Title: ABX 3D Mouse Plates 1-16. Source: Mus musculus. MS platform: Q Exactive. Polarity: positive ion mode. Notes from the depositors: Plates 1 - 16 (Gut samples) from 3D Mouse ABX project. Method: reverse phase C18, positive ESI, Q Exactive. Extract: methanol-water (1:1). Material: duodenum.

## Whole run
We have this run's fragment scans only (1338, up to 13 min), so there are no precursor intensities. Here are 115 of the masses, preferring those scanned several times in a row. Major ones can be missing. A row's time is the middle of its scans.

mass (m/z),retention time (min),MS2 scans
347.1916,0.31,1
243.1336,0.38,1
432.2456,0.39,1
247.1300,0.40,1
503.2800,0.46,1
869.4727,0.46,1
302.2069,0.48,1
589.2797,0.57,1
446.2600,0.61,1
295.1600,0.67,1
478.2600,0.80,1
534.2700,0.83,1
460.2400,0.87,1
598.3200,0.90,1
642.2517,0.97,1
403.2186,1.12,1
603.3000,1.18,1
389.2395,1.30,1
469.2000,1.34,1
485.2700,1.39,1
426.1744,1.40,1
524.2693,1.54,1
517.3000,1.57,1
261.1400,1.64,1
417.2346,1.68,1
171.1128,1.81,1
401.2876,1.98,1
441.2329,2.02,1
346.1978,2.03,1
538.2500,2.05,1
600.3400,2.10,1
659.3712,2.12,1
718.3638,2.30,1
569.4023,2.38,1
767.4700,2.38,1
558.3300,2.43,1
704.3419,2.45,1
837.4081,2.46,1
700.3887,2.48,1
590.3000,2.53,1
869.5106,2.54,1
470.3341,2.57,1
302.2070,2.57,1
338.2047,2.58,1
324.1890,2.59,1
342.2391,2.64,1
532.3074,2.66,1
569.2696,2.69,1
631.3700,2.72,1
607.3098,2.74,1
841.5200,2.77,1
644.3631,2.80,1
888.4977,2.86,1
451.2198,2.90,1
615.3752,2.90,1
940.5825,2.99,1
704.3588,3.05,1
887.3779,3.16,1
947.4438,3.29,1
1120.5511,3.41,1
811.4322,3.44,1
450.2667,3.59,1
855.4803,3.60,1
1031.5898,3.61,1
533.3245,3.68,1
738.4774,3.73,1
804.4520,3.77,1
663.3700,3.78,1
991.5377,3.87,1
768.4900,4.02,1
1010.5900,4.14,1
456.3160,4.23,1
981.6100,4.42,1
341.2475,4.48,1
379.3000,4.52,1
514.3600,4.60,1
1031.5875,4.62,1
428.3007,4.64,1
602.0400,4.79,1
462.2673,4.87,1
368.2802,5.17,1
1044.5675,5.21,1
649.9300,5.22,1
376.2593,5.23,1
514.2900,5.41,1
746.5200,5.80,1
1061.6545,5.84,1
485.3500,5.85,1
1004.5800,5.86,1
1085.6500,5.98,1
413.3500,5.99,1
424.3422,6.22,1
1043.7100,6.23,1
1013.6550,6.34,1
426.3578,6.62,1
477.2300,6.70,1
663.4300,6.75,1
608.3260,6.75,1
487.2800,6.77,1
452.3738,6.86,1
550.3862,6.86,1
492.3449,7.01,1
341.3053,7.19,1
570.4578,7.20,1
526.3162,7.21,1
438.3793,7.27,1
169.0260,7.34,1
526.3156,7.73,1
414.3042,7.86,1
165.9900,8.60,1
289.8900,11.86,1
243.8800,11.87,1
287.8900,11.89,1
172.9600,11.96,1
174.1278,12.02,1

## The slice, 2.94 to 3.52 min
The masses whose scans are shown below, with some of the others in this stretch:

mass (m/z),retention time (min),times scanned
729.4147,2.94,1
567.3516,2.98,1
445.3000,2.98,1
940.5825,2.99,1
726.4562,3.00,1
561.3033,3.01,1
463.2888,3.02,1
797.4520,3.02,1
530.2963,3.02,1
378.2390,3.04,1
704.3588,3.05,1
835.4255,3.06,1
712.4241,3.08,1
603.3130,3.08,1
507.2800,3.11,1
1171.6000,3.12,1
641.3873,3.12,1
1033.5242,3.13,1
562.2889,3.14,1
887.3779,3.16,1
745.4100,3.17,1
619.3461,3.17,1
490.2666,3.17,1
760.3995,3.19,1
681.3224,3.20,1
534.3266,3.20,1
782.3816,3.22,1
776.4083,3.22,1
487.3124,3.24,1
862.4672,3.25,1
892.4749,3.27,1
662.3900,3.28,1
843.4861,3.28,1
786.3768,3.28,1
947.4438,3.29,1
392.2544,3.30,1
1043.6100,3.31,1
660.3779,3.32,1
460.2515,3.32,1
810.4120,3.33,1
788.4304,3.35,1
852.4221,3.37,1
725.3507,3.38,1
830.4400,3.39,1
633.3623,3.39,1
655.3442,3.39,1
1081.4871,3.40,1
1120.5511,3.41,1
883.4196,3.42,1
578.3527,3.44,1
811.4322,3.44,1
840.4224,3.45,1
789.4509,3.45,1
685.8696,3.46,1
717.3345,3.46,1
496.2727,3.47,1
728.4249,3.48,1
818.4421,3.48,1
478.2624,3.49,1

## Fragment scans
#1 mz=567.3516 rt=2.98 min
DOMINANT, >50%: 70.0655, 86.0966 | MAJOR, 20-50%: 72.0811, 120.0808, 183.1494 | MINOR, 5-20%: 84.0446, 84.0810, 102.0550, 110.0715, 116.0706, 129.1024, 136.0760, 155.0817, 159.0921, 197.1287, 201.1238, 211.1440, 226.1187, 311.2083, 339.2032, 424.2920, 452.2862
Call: Ion formula probably C27H47N6O7+. Another ion of the same compound would help confirm this. (p = 0.75).
Fragment ions: m/z 452.2862 C22H38N5O5+ (C5H9NO2 lost); m/z 424.2920 C21H38N5O4+ (C6H9NO3 lost); m/z 339.2032 C16H27N4O4+; m/z 311.2083 C15H27N4O3+; m/z 226.1187 C10H16N3O3+; m/z 211.1440 C11H19N2O2+; m/z 201.1238 C9H17N2O3+; m/z 197.1287 C10H17N2O2+; m/z 183.1494 C10H19N2O+; m/z 159.0921 C10H11N2+; m/z 155.0817 C7H11N2O2+; m/z 136.0760 C8H10NO+; m/z 120.0808 C8H10N+; m/z 116.0706 C5H10NO2+; m/z 110.0715 C5H8N3+; m/z 102.0550 C4H8NO2+; m/z 86.0966 C5H12N+; m/z 84.0810 C5H10N+; m/z 84.0446 C4H6NO+; m/z 72.0811 C4H10N+; m/z 70.0655 C4H8N+

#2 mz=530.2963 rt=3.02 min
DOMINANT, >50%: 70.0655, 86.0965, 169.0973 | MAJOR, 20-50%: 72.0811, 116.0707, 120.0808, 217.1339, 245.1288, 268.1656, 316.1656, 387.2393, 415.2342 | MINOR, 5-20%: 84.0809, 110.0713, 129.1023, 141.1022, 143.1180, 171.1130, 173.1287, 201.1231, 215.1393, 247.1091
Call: C27H40N5O6+; most likely C27H39N5O6 as [M+H]+. No structure assigned. (p = 0.94). Likely class: Polypeptides.
Chance of each structure for C27H39N5O6 [M+H]+: CC(NC(=O)C1CCCN1C(=O)C(N)Cc1ccccc1)C(=O)NC(C(=O)N1CCCC1C(=O)O)C(C)C (in silico) 0.13; not listed 0.87
Fragment ions: m/z 415.2342 C22H31N4O4+ (C5H9NO2 lost); m/z 387.2393 C21H31N4O3+ (C6H9NO3 lost); m/z 316.1656 C17H22N3O3+; m/z 268.1656 C13H22N3O3+; m/z 245.1288 C14H17N2O2+; m/z 217.1339 C13H17N2O+; m/z 215.1393 C10H19N2O3+; m/z 201.1231 C9H17N2O3+; m/z 173.1287 C8H17N2O2+; m/z 171.1130 C8H15N2O2+; m/z 169.0973 C8H13N2O2+; m/z 143.1180 C7H15N2O+; m/z 141.1022 C7H13N2O+; m/z 120.0808 C8H10N+; m/z 116.0707 C5H10NO2+; m/z 110.0713 C5H8N3+; m/z 86.0965 C5H12N+; m/z 84.0809 C5H10N+; m/z 72.0811 C4H10N+; m/z 70.0655 C4H8N+

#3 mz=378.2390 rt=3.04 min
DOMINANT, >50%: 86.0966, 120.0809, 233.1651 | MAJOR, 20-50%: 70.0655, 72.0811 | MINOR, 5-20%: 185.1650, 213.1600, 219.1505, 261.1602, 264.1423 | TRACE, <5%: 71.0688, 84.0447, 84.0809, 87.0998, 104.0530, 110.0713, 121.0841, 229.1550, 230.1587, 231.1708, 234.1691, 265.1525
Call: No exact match. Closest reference: H-Leu-Phe-OH, CC(C)CC(N)C(=O)NC(Cc1ccccc1)C(=O)O ([M+H]+ 279.1703), shifted by +99.0684 (+C5H9NO). So [M+H]+ of C20H31N3O4. The scaffold is a hypothesis.
Fragment ions: m/z 261.1602 C15H21N2O2+ (C5H11NO2 lost); m/z 231.1708 C11H23N2O3+ (C9H9NO lost); m/z 229.1550 C11H21N2O3+ (C9H11NO lost); m/z 185.1650 C10H21N2O+ (C10H11NO3 lost); m/z 120.0809 C8H10N+; m/z 110.0713 C5H8N3+; m/z 86.0966 C5H12N+; m/z 84.0809 C5H10N+; m/z 84.0447 C4H6NO+; m/z 72.0811 C4H10N+; m/z 70.0655 C4H8N+

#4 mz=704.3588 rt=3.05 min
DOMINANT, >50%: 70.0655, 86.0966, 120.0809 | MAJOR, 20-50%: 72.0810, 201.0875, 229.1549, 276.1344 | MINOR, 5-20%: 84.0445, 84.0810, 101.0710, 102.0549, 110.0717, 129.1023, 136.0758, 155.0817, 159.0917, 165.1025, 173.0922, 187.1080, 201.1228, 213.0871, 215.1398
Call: The ion is C33H50N7O10+. (p = 0.97). Likely class: Polypeptides.
Fragment ions: m/z 276.1344 C14H18N3O3+; m/z 229.1549 C11H21N2O3+; m/z 215.1398 C10H19N2O3+; m/z 213.0871 C9H13N2O4+; m/z 201.1228 C9H17N2O3+; m/z 201.0875 C8H13N2O4+; m/z 187.1080 C8H15N2O3+; m/z 173.0922 C7H13N2O3+; m/z 165.1025 C9H13N2O+; m/z 159.0917 C10H11N2+; m/z 155.0817 C7H11N2O2+; m/z 136.0758 C8H10NO+; m/z 120.0809 C8H10N+; m/z 110.0717 C5H8N3+; m/z 102.0549 C4H8NO2+; m/z 101.0710 C4H9N2O+; m/z 86.0966 C5H12N+; m/z 84.0810 C5H10N+; m/z 84.0445 C4H6NO+; m/z 72.0810 C4H10N+; m/z 70.0655 C4H8N+

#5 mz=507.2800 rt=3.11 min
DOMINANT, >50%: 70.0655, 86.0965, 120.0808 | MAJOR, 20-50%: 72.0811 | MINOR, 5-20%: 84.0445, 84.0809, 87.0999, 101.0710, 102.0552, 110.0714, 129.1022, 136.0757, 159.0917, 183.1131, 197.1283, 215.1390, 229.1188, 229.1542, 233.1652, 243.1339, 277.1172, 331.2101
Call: C25H39N4O7+; most likely C25H38N4O7 as [M+H]+. No structure assigned. (p = 0.97).
Fragment ions: m/z 243.1339 C11H19N2O4+; m/z 233.1652 C14H21N2O+; m/z 229.1542 C11H21N2O3+; m/z 229.1188 C10H17N2O4+; m/z 215.1390 C10H19N2O3+; m/z 197.1283 C10H17N2O2+; m/z 183.1131 C9H15N2O2+; m/z 159.0917 C10H11N2+; m/z 136.0757 C8H10NO+; m/z 120.0808 C8H10N+; m/z 110.0714 C5H8N3+; m/z 102.0552 C4H8NO2+; m/z 101.0710 C4H9N2O+; m/z 86.0965 C5H12N+; m/z 84.0809 C5H10N+; m/z 84.0445 C4H6NO+; m/z 72.0811 C4H10N+; m/z 70.0655 C4H8N+

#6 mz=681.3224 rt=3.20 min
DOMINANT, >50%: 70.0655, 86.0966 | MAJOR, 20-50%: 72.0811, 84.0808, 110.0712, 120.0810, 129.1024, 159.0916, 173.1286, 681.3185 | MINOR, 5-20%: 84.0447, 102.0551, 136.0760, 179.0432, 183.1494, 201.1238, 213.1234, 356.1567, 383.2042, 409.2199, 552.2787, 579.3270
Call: Ion formula probably C32H46N6NaO9+. Another ion of the same compound would help confirm this. (p = 0.59).
Fragment ions: m/z 681.3185 precursor; m/z 579.3270 C29H44N6NaO5+ (C3H2O4 lost); m/z 552.2787 C27H39N5NaO6+ (C5H7NO3 lost); m/z 356.1567 C14H22N5O6+; m/z 213.1234 C10H17N2O3+; m/z 201.1238 C9H17N2O3+; m/z 183.1494 C10H19N2O+; m/z 179.0432 C6H8N2NaO3+; m/z 173.1286 C8H17N2O2+; m/z 159.0916 C10H11N2+; m/z 136.0760 C8H10NO+; m/z 120.0810 C8H10N+; m/z 110.0712 C5H8N3+; m/z 102.0551 C4H8NO2+; m/z 86.0966 C5H12N+; m/z 84.0808 C5H10N+; m/z 84.0447 C4H6NO+; m/z 72.0811 C4H10N+; m/z 70.0655 C4H8N+

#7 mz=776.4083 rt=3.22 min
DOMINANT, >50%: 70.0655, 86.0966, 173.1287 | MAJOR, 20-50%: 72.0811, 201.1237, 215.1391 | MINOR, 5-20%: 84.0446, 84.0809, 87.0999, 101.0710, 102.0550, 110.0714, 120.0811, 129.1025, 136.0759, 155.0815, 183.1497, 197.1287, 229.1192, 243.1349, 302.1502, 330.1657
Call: Fragments with one fitting formula: 173.1287 C8H17N2O2+, 155.0815 C7H11N2O2+, 136.0759 C8H10NO+, 120.0811 C8H10N+, 110.0714 C5H8N3+, 102.0550 C4H8NO2+, 101.0710 C4H9N2O+, 86.0966 C5H12N+, 84.0809 C5H10N+, 84.0446 C4H6NO+, 72.0811 C4H10N+, 70.0655 C4H8N+. Possible markers: 86.0966 (leucine or isoleucine immonium), 84.0446 (glutamate or glutamine fragment), 70.0655 (proline immonium).

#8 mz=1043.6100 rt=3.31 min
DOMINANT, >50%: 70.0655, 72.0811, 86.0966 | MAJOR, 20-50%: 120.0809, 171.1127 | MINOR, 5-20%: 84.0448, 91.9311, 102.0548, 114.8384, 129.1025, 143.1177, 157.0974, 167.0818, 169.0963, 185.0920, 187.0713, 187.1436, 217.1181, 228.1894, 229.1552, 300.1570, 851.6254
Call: C49H80N13O12+; most likely C49H79N13O12 as [M+H]+. No structure assigned. The selected precursor is its M+1 isotope peak. (p = 0.71)

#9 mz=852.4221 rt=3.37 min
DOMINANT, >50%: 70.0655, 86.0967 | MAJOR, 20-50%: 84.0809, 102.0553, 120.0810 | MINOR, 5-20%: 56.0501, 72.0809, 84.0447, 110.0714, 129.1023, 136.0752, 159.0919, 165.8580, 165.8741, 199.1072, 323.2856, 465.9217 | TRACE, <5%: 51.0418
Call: C39H59N9NaO11+; most likely C39H59N9O11 as [M+Na]+. No structure assigned. Another ion of the same compound would help confirm this. (p = 0.81).
Fragment ions: m/z 199.1072 C9H15N2O3+; m/z 159.0919 C10H11N2+; m/z 136.0752 C8H10NO+; m/z 120.0810 C8H10N+; m/z 110.0714 C5H8N3+; m/z 102.0553 C4H8NO2+; m/z 86.0967 C5H12N+; m/z 84.0809 C5H10N+; m/z 84.0447 C4H6NO+; m/z 72.0809 C4H10N+; m/z 70.0655 C4H8N+; m/z 56.0501 C3H6N+

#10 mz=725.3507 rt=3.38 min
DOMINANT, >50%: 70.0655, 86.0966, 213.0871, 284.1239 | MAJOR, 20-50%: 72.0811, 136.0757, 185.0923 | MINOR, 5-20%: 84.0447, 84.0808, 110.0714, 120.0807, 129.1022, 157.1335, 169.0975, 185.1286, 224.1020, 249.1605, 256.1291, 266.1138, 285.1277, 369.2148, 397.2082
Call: C36H49N6O10+; most likely C36H48N6O10 as [M+H]+. No structure assigned. (p = 0.89).
Chance of each structure for C36H48N6O10 [M+H]+: CCC(C)C(NC(=O)C(C)NC(=O)C1CCCN1C(=O)C(N)CC(=O)O)C(=O)NC(Cc1ccc(O)cc1)C(=O)NC(Cc1ccccc1)C(=O)O (in silico) 0.13; not listed 0.87
Fragment ions: m/z 284.1239 C12H18N3O5+; m/z 266.1138 C12H16N3O4+; m/z 256.1291 C11H18N3O4+; m/z 249.1605 C14H21N2O2+; m/z 213.0871 C9H13N2O4+; m/z 185.1286 C9H17N2O2+; m/z 185.0923 C8H13N2O3+; m/z 169.0975 C8H13N2O2+; m/z 157.1335 C8H17N2O+; m/z 136.0757 C8H10NO+; m/z 120.0807 C8H10N+; m/z 110.0714 C5H8N3+; m/z 86.0966 C5H12N+; m/z 84.0808 C5H10N+; m/z 84.0447 C4H6NO+; m/z 72.0811 C4H10N+; m/z 70.0655 C4H8N+

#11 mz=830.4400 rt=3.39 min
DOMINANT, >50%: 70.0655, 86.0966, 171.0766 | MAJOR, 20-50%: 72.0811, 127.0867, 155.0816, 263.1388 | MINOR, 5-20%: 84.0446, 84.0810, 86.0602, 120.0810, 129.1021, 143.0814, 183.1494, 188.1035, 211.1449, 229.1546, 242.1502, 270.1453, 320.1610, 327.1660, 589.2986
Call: Comes out with scan 9, and together they fit one molecule, C39H59N9O11, as [M+Na]+ there and [M+H]+ here. The ion is then C39H60N9O11+.
Fragment ions: m/z 589.2986 C28H41N6O8+; m/z 270.1453 C12H20N3O4+; m/z 263.1388 C14H19N2O3+; m/z 242.1502 C11H20N3O3+; m/z 229.1546 C11H21N2O3+; m/z 211.1449 C11H19N2O2+; m/z 188.1035 C7H14N3O3+; m/z 183.1494 C10H19N2O+; m/z 171.0766 C7H11N2O3+; m/z 155.0816 C7H11N2O2+; m/z 143.0814 C6H11N2O2+; m/z 127.0867 C6H11N2O+; m/z 120.0810 C8H10N+; m/z 86.0966 C5H12N+; m/z 86.0602 C4H8NO+; m/z 84.0810 C5H10N+; m/z 84.0446 C4H6NO+; m/z 72.0811 C4H10N+; m/z 70.0655 C4H8N+

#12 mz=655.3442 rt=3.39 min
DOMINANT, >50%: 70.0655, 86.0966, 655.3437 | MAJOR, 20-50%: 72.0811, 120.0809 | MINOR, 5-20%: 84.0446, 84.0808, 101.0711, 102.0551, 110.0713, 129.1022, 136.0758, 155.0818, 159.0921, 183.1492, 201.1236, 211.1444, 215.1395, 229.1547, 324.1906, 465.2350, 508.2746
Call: C31H48N6NaO8+; most likely C31H48N6O8 as [M+Na]+. No structure assigned. Another ion of the same compound would help confirm this. (p = 0.86).
Fragment ions: m/z 655.3437 precursor; m/z 508.2746 C22H39N5NaO7+ (C9H9NO lost); m/z 229.1547 C11H21N2O3+; m/z 215.1395 C10H19N2O3+; m/z 211.1444 C11H19N2O2+; m/z 201.1236 C9H17N2O3+; m/z 183.1492 C10H19N2O+; m/z 159.0921 C10H11N2+; m/z 155.0818 C7H11N2O2+; m/z 136.0758 C8H10NO+; m/z 120.0809 C8H10N+; m/z 110.0713 C5H8N3+; m/z 102.0551 C4H8NO2+; m/z 101.0711 C4H9N2O+; m/z 86.0966 C5H12N+; m/z 84.0808 C5H10N+; m/z 84.0446 C4H6NO+; m/z 72.0811 C4H10N+; m/z 70.0655 C4H8N+

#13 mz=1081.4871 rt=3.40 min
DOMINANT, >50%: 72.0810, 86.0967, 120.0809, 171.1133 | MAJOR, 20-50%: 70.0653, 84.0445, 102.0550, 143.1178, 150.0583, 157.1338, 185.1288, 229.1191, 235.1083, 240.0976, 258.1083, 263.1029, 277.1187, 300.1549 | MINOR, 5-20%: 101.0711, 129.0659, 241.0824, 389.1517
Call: Fragments with one fitting formula: 171.1133 C8H15N2O2+, 157.1338 C8H17N2O+, 143.1178 C7H15N2O+, 129.0659 C5H9N2O2+, 120.0809 C8H10N+, 102.0550 C4H8NO2+, 101.0711 C4H9N2O+, 86.0967 C5H12N+, 84.0445 C4H6NO+, 72.0810 C4H10N+, 70.0653 C4H8N+. Possible markers: 120.0809 (phenylalanine immonium), 86.0967 (leucine or isoleucine immonium), 84.0445 (glutamate or glutamine fragment).

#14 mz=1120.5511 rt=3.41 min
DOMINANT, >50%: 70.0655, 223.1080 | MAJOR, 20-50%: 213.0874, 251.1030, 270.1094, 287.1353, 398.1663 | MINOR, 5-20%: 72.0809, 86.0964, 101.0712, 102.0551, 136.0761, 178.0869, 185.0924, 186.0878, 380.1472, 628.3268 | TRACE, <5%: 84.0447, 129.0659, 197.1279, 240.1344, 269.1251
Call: Fragments with one fitting formula: 136.0761 C8H10NO+, 102.0551 C4H8NO2+, 101.0712 C4H9N2O+, 86.0964 C5H12N+, 72.0809 C4H10N+, 70.0655 C4H8N+. Possible markers: 136.0761 (tyrosine immonium), 86.0964 (leucine or isoleucine immonium), 70.0655 (proline immonium).

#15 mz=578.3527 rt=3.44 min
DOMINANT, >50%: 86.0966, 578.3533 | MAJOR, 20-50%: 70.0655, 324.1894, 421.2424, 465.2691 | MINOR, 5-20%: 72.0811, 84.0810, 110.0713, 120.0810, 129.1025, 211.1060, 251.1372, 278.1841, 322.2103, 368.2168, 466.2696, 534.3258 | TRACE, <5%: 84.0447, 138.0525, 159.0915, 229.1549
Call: C27H49N5NaO7+; most likely C27H49N5O7 as [M+Na]+. No structure assigned. (p = 0.81).
Fragment ions: m/z 578.3533 precursor; m/z 534.3258 C25H45N5NaO6+ (C2H4O lost); m/z 465.2691 C21H38N4NaO6+ (C6H11NO lost); m/z 421.2424 C19H34N4NaO5+ (C8H15NO2 lost); m/z 324.1894 C14H27N3NaO4+; m/z 322.2103 C15H29N3NaO3+; m/z 278.1841 C13H25N3NaO2+; m/z 251.1372 C11H20N2NaO3+; m/z 229.1549 C11H21N2O3+; m/z 211.1060 C8H16N2NaO3+; m/z 159.0915 C10H11N2+; m/z 138.0525 C5H9NNaO2+; m/z 120.0810 C8H10N+; m/z 110.0713 C5H8N3+; m/z 86.0966 C5H12N+; m/z 84.0810 C5H10N+; m/z 84.0447 C4H6NO+; m/z 72.0811 C4H10N+; m/z 70.0655 C4H8N+

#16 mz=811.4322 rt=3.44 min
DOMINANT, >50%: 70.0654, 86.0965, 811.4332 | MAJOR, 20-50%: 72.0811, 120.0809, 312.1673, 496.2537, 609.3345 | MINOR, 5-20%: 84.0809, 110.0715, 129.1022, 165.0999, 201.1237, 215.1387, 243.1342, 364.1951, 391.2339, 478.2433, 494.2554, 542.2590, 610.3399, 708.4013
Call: C38H60N8NaO10+; most likely C38H60N8O10 as [M+Na]+. No structure assigned. (p = 0.90). Likely class: Polypeptides. Another ion of the same compound would help confirm this.
Fragment ions: m/z 811.4332 precursor; m/z 708.4013 C32H57N6NaO10+•; m/z 243.1342 C11H19N2O4+; m/z 215.1387 C10H19N2O3+; m/z 201.1237 C9H17N2O3+; m/z 165.0999 C7H14N2NaO+; m/z 120.0809 C8H10N+; m/z 110.0715 C5H8N3+; m/z 86.0965 C5H12N+; m/z 84.0809 C5H10N+; m/z 72.0811 C4H10N+; m/z 70.0654 C4H8N+

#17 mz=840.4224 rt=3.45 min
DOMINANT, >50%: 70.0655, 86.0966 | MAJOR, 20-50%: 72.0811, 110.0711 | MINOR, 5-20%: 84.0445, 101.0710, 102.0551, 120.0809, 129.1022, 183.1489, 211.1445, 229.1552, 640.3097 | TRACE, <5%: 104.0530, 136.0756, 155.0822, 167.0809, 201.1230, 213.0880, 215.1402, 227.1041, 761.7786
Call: Ion formula probably C38H59N9NaO11+. Another ion of the same compound would help confirm this. (p = 0.56).
Fragment ions: m/z 229.1552 C11H21N2O3+; m/z 215.1402 C13H20NaO+; m/z 211.1445 C11H19N2O2+; m/z 183.1489 C10H19N2O+; m/z 155.0822 C7H11N2O2+; m/z 120.0809 C8H10N+; m/z 110.0711 C5H8N3+; m/z 102.0551 C4H8NO2+; m/z 101.0710 C4H9N2O+; m/z 86.0966 C5H12N+; m/z 84.0445 C4H6NO+; m/z 72.0811 C4H10N+; m/z 70.0655 C4H8N+

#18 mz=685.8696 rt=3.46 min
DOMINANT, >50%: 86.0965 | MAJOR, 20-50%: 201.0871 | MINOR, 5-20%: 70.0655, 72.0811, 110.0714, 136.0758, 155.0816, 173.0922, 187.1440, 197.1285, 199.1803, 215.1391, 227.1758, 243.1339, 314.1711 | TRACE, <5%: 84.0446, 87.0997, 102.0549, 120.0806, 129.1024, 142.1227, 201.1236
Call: Fragments with one fitting formula: 173.0922 C7H13N2O3+, 155.0816 C7H11N2O2+, 136.0758 C8H10NO+, 110.0714 C5H8N3+, 86.0965 C5H12N+, 72.0811 C4H10N+, 70.0655 C4H8N+. Possible markers: 86.0965 (leucine or isoleucine immonium), 70.0655 (proline immonium).

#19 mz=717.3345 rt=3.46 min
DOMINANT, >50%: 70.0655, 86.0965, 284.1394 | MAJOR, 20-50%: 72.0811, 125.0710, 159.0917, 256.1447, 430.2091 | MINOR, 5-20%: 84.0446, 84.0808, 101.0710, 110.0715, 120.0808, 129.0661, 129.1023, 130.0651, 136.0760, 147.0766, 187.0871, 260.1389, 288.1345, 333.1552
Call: C36H45N8O8+; most likely C36H44N8O8 as [M+H]+. No structure assigned. (p = 0.86). Likely class: Polypeptides.
Chance of each structure for C36H44N8O8 [M+H]+: CC(O)C(N)C(=O)NC(Cc1c[nH]c2ccccc12)C(=O)N1CCCC1C(=O)NC(Cc1c[nH]c2ccccc12)C(=O)NC(CCC(N)=O)C(=O)O (in silico) 0.16; not listed 0.84
Fragment ions: m/z 430.2091 C21H28N5O5+; m/z 288.1345 C15H18N3O3+; m/z 284.1394 C16H18N3O2+; m/z 260.1389 C14H18N3O2+; m/z 256.1447 C15H18N3O+; m/z 187.0871 C11H11N2O+; m/z 159.0917 C10H11N2+; m/z 147.0766 C5H11N2O3+; m/z 136.0760 C8H10NO+; m/z 130.0651 C9H8N+; m/z 129.0661 C5H9N2O2+; m/z 125.0710 C6H9N2O+; m/z 120.0808 C8H10N+; m/z 110.0715 C5H8N3+; m/z 101.0710 C4H9N2O+; m/z 86.0965 C5H12N+; m/z 84.0808 C5H10N+; m/z 84.0446 C4H6NO+; m/z 72.0811 C4H10N+; m/z 70.0655 C4H8N+

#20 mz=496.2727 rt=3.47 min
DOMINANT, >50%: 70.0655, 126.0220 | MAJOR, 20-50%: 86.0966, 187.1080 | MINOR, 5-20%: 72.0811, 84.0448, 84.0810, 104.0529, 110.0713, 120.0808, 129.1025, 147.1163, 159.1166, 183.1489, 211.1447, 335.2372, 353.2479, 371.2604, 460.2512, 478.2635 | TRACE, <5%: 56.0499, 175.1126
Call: C26H42NO6S+; most likely C26H41NO6S as [M+H]+. No structure assigned. (p = 0.83). Likely class: Steroids and steroid derivatives.
Fragment ions: m/z 478.2635 C26H40NO5S+ (H2O lost); m/z 460.2512 C26H38NO4S+ (2 H2O lost); m/z 371.2604 C21H39O3S+ (C5H3NO3 lost); m/z 353.2479 C24H33O2+; m/z 335.2372 C24H31O+; m/z 175.1126 C12H15O+; m/z 159.1166 C12H15+; m/z 147.1163 C11H15+; m/z 126.0220 C2H8NO3S+; m/z 120.0808 C8H10N+; m/z 104.0529 C4H10NS+; m/z 86.0966 C5H12N+; m/z 84.0810 C5H10N+; m/z 84.0448 C4H6NO+; m/z 72.0811 C4H10N+; m/z 70.0655 C4H8N+; m/z 56.0499 C3H6N+

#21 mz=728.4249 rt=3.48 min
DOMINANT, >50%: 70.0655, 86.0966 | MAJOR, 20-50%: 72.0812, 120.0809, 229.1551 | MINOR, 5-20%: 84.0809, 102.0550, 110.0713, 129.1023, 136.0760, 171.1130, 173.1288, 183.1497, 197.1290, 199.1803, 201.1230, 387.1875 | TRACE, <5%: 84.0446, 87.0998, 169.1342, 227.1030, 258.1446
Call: Fragments with one fitting formula: 173.1288 C8H17N2O2+, 171.1130 C8H15N2O2+, 136.0760 C8H10NO+, 120.0809 C8H10N+, 110.0713 C5H8N3+, 102.0550 C4H8NO2+, 86.0966 C5H12N+, 84.0809 C5H10N+, 72.0812 C4H10N+, 70.0655 C4H8N+. Possible markers: 120.0809 (phenylalanine immonium), 110.0713 (histidine immonium), 86.0966 (leucine or isoleucine immonium).

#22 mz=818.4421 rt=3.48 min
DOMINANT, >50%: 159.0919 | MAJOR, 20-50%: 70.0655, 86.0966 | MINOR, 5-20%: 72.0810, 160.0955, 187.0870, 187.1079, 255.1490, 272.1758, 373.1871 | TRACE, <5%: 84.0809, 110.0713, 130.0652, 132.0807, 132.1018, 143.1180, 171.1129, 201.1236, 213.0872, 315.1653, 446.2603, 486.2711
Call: Ion formula probably C38H60N9O11+. (p = 0.53).
Fragment ions: m/z 272.1758 C16H22N3O+; m/z 255.1490 C16H19N2O+; m/z 187.1079 C8H15N2O3+; m/z 187.0870 C11H11N2O+; m/z 159.0919 C10H11N2+; m/z 86.0966 C5H12N+; m/z 72.0810 C4H10N+; m/z 70.0655 C4H8N+

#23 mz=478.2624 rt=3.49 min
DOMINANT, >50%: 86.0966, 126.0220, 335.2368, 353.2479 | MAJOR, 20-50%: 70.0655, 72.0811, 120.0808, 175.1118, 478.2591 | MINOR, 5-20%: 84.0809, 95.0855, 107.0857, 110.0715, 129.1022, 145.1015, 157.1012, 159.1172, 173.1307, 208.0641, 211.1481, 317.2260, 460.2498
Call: Comes out with scan 20, and together they fit one molecule, C26H41NO6S, as [M+H]+ there and [M+H-H2O]+ here. That would make the ion C26H40NO5S+.
Fragment ions: m/z 478.2591 precursor; m/z 353.2479 C24H33O2+ (C2H7NO3S lost); m/z 335.2368 C24H31O+; m/z 317.2260 C24H29+; m/z 211.1481 C16H19+; m/z 208.0641 C7H14NO4S+; m/z 175.1118 C12H15O+; m/z 159.1172 C12H15+; m/z 157.1012 C12H13+; m/z 145.1015 C11H13+; m/z 126.0220 C2H8NO3S+; m/z 120.0808 C8H10N+; m/z 107.0857 C8H11+; m/z 95.0855 C7H11+; m/z 86.0966 C5H12N+; m/z 84.0809 C5H10N+; m/z 72.0811 C4H10N+; m/z 70.0655 C4H8N+

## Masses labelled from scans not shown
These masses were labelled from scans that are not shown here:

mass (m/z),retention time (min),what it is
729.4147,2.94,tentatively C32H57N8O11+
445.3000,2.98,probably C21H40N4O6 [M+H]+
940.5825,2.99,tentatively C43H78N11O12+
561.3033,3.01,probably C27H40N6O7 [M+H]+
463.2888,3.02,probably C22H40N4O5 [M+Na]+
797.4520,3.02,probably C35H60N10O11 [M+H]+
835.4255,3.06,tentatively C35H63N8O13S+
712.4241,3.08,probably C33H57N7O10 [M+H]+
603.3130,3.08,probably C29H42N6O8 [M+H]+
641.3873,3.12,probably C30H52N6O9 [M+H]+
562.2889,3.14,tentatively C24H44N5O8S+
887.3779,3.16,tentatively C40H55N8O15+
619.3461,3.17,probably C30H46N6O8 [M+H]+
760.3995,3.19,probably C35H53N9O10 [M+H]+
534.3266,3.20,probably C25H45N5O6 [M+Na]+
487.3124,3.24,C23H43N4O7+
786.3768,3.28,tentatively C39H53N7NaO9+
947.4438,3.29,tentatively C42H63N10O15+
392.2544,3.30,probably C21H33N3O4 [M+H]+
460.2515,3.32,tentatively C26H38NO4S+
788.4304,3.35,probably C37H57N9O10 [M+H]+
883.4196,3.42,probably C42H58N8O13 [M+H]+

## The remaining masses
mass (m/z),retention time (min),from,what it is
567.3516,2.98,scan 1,tentatively C27H47N6O7+
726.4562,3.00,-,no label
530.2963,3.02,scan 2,probably C27H39N5O6 [M+H]+
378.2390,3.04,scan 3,probably C20H31N3O4 [M+H]+
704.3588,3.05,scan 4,C33H50N7O10+
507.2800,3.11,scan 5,probably C25H38N4O7 [M+H]+
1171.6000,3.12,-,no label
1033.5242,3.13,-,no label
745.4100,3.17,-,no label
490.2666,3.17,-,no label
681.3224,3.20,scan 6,tentatively C32H46N6NaO9+
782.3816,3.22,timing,probably [M+Na]+ of the molecule that gives 760.3995 (C35H53N9O10)
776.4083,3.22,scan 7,no label
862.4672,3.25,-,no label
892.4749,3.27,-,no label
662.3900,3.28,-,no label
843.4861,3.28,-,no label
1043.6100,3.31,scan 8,perhaps an isotope peak of C49H80N13O12+
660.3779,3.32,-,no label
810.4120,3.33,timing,probably [M+Na]+ of the molecule that gives 788.4304 (C37H57N9O10)
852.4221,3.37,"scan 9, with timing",probably [M+Na]+ of the molecule that gives 830.4400 (C39H59N9O11)
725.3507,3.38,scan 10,probably C36H48N6O10 [M+H]+
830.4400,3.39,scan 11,probably C39H59N9O11 [M+H]+
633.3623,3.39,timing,probably [M+H]+ of the molecule that gives 655.3442 (C31H48N6O8)
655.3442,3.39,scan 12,probably C31H48N6O8 [M+Na]+
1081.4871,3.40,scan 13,no label
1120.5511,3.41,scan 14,no label
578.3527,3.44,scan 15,probably C27H49N5O7 [M+Na]+
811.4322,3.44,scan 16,probably C38H60N8O10 [M+Na]+
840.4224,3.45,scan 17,tentatively C38H59N9NaO11+
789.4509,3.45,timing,probably [M+H]+ of the molecule that gives 811.4322 (C38H60N8O10)
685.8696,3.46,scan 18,no label
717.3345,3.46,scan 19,probably C36H44N8O8 [M+H]+
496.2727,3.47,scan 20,probably C26H41NO6S [M+H]+
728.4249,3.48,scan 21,no label
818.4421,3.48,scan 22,tentatively C38H60N9O11+
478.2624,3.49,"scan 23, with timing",probably [M+H-H2O]+ of the molecule that gives 496.2727 (C26H41NO6S)

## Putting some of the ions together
- At 3.19 min, 2 masses probably come from one molecule, C35H53N9O10: 760.3995 [M+H]+ and 782.3816 [M+Na]+.
- At 3.35 min, 2 masses probably come from one molecule, C37H57N9O10: 788.4304 [M+H]+ and 810.4120 [M+Na]+.
- At 3.39 min, 2 masses probably come from one molecule, C39H59N9O11: 830.4400 [M+H]+ and 852.4221 [M+Na]+.
- At 3.39 min, 2 masses probably come from one molecule, C31H48N6O8: 655.3442 [M+Na]+ and 633.3623 [M+H]+.
- At 3.44 min, 2 masses probably come from one molecule, C38H60N8O10: 811.4322 [M+Na]+ and 789.4509 [M+H]+.
- At 3.47 min, 2 masses probably come from one molecule, C26H41NO6S: 496.2727 [M+H]+ and 478.2624 [M+H-H2O]+.